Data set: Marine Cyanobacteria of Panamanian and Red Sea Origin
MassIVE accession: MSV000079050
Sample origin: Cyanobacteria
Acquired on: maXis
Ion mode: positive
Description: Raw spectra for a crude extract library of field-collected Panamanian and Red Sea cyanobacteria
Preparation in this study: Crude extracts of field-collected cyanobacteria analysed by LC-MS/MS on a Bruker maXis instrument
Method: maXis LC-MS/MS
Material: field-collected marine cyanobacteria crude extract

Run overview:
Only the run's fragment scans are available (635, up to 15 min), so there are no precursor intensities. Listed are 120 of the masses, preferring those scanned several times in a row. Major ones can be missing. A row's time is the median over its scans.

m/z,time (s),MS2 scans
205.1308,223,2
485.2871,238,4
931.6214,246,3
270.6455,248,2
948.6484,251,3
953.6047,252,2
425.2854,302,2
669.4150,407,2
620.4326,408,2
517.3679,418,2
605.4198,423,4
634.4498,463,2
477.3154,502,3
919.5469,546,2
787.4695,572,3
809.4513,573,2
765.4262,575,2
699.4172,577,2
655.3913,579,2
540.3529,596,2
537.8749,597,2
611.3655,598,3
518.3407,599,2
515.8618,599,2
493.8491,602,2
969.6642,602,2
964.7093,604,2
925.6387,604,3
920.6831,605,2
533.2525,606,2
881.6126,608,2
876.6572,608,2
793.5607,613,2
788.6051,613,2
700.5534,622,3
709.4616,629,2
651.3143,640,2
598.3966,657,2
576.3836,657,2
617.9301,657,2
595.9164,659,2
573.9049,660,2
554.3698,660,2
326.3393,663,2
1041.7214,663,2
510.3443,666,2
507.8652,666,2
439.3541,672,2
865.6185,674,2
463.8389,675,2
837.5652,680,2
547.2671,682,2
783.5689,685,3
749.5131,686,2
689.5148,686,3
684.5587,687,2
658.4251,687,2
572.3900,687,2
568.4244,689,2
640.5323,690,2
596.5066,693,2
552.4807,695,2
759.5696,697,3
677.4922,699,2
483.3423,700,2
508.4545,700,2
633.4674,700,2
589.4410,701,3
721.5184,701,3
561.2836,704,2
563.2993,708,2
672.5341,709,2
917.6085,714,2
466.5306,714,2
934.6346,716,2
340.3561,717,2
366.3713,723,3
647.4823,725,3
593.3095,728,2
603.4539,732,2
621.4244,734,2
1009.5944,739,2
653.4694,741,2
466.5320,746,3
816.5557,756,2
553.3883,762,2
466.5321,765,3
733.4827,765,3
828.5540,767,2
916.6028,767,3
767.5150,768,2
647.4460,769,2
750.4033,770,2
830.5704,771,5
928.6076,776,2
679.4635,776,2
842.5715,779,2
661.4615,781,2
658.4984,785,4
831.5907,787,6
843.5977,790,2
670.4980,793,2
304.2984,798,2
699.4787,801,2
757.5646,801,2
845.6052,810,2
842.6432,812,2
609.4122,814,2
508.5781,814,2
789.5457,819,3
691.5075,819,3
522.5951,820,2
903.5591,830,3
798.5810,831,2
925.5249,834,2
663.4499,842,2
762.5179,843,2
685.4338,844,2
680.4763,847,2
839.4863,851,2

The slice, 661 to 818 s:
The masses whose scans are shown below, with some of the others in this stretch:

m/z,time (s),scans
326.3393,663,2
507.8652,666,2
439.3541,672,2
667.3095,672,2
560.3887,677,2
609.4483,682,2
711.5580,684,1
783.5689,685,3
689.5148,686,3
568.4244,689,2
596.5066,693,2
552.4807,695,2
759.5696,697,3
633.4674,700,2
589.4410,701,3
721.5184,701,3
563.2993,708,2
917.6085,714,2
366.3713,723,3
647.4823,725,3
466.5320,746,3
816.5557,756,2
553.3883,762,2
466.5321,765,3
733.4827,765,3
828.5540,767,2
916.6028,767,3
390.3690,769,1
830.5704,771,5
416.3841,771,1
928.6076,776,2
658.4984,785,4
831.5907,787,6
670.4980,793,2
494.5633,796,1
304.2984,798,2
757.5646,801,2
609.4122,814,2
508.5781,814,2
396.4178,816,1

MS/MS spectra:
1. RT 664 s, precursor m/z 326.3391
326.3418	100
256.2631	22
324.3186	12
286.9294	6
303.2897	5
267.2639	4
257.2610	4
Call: Tentative composition C21H44NO+. This scan alone may not settle the call.

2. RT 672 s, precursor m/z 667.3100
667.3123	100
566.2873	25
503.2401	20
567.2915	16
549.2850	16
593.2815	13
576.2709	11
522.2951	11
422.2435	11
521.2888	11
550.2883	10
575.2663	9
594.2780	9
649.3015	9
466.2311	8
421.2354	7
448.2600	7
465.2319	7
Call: C38H43N4O7+; most likely C38H42N4O7 as [M+H]+. No structure assigned.
Annotated peaks:
667.3123 precursor
649.3015 C38H41N4O6+ (loss of H2O)
593.2815 C35H37N4O5+ (loss of C3H6O2)
575.2663 C35H35N4O4+ (loss of C3H8O3)
466.2311 C26H32N3O5+
Chance of each structure for C38H42N4O7 [M+H]+:
C=Cc1c(C)c2cc3nc(c4c5nc(cc6[nH]c(cc1[nH]2)c(C)c6CC)C(C)=C5C(=O)OC4(O)C(=O)OCC)C(CCC(=O)OCC)C3C, p=44%
COC(=O)CCC1=C(C)C2=NC1=CC1=NC(=Cc3[nH]c(c(=C(C)O)c3C)=CC3=NC(=C2)C(CCC(=O)OC)=C3C)C(C)=C1CCC(=O)OC, p=6%
CCOC(=O)CC(O)=c1c(C)c2[nH]c1=CC1=NC(=CC3=NC(=CC4=NC(=C2)C(C)=C4CCC(=O)OC)C(CCC(=O)OC)=C3C)C(C)=C1C, p=4%
other, p=46%

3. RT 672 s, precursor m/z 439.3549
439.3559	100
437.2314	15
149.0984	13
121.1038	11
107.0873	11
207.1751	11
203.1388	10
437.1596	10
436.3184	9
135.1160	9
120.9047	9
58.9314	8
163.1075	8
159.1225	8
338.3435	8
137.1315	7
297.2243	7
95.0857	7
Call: Tentative composition C30H47O2+. This scan alone may not settle the call.

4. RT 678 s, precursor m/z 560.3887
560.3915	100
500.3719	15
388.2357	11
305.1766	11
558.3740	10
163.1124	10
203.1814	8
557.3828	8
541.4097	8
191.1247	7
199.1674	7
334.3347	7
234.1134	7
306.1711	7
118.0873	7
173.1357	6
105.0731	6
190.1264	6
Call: Tentative composition C31H55NNaO6+. This scan alone may not settle the call.
Annotated peaks:
560.3915 precursor
500.3719 C29H51NNaO4+ (loss of C2H4O2)
305.1766 C18H25O4+
234.1134 C13H16NO3+
203.1814 C15H23+
199.1674 C12H23O2+
163.1124 C11H15O+
118.0873 C5H12NO2+

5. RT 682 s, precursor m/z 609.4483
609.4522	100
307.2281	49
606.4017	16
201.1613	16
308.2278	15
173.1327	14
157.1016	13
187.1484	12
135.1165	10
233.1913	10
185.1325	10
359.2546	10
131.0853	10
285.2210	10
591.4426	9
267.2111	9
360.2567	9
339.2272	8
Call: Tentative composition C39H61O5+.
Annotated peaks:
609.4522 precursor
591.4426 C39H59O4+ (loss of H2O)
359.2546 C23H35O3+
307.2281 C19H31O3+
285.2210 C20H29O+
267.2111 C20H27+
233.1913 C16H25O+
187.1484 C14H19+
185.1325 C14H17+
173.1327 C13H17+
157.1016 C12H13+
135.1165 C10H15+
131.0853 C10H11+

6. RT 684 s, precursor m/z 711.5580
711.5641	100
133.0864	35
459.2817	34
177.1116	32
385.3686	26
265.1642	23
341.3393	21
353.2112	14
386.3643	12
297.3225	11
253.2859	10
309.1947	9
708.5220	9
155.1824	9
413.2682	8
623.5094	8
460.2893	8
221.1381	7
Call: Tentative composition C38H79O11+.
Annotated peaks:
711.5641 precursor
623.5094 C34H71O9+ (loss of C4H8O2)
459.2817 C20H43O11+
385.3686 C24H49O3+
341.3393 C22H45O2+
265.1642 C12H25O6+
Chance of each structure for C38H78O11 [M+H]+:
CCCCCCCCCCCCCCCCCCOCCOCCOCCOCCOCCOCCOCCOCCOCCOCCO, p=47%
other, p=53%

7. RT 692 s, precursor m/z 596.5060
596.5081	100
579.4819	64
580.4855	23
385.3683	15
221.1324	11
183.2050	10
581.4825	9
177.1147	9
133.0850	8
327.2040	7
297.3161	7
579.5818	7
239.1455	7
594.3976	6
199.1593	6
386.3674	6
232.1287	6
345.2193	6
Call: Ion formula C32H70NO8+; adduct and structure open. This scan alone may not settle the call.

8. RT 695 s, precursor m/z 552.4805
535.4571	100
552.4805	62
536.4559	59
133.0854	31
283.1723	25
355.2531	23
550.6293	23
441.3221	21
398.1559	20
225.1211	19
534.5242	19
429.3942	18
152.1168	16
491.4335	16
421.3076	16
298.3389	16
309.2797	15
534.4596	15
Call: Ion formula C30H66NO7+; adduct and structure open. This scan alone may not settle the call.

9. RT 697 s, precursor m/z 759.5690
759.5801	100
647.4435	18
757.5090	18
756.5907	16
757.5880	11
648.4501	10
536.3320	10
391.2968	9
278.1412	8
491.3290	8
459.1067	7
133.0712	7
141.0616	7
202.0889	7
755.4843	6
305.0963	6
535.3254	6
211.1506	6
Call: Tentative composition C44H80NaO8+. This scan alone may not settle the call.

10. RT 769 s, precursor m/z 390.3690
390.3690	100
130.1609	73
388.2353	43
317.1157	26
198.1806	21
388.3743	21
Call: Ion formula C24H49NNaO+; adduct and structure open. Another ion of the same compound would help confirm this.

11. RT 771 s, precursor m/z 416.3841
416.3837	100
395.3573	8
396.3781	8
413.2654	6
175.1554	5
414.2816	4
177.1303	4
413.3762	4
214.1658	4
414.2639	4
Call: Ion formula C26H51NNaO+; adduct and structure open. Another ion of the same compound would help confirm this.

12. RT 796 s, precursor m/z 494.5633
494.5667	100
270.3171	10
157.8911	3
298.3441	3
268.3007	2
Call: Tentatively Dihexadecyldimethylammonium, CCCCCCCCCCCCCCCC[N+](C)(C)CCCCCCCCCCCCCCCC or a related isomer (C34H72N, [M]+).
Annotated peaks:
494.5667 precursor
298.3441 C20H44N+
270.3171 C18H40N+
268.3007 C18H38N+

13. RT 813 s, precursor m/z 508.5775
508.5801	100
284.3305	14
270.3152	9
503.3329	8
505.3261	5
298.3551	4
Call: Tentatively heptadecyl-hexadecyl-dimethylazanium, CCCCCCCCCCCCCCCCC[N+](C)(C)CCCCCCCCCCCCCCCC or a related isomer (C35H74N, [M]+).
Annotated peaks:
508.5801 precursor
284.3305 C19H42N+
270.3152 C18H40N+

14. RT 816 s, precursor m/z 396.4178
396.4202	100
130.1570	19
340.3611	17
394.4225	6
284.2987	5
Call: C26H54NO+; most likely C26H53NO as [M+H]+. No structure assigned.

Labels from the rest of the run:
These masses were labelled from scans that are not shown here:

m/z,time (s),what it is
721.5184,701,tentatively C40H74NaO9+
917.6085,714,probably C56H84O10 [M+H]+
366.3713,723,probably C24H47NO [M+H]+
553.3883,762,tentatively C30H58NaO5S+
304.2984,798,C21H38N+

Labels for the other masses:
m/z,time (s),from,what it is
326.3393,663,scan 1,tentatively C21H44NO+
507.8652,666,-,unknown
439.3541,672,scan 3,tentatively C30H47O2+
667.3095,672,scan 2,probably C38H42N4O7 [M+H]+
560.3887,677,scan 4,tentatively C31H55NNaO6+
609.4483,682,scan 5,tentatively C39H61O5+
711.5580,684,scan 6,tentatively C38H79O11+
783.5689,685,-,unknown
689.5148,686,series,"likely an ethoxylated polymer, in a series 44.026 Da apart in neutral mass"
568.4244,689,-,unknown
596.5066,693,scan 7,"probably C32H70NO8+, in a PEG-type series, so probably a contaminant"
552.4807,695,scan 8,"probably C30H66NO7+, in a PEG-type series, so probably a contaminant"
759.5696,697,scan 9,tentatively C44H80NaO8+
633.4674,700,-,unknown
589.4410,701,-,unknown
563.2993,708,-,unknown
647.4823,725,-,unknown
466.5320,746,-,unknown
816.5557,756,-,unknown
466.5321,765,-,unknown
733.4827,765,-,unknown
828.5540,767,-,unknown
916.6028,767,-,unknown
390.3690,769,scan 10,probably C24H49NNaO+
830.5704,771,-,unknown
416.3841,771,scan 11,probably C26H51NNaO+
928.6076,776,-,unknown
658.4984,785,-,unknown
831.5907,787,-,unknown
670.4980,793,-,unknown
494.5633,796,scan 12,"tentatively Dihexadecyldimethylammonium or an isomer, C34H72N [M]+, usually a lab contaminant"
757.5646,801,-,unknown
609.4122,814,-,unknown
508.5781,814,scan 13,"tentatively heptadecyl-hexadecyl-dimethylazanium or an isomer, C35H74N [M]+, usually a lab contaminant"
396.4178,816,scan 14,probably C26H53NO [M+H]+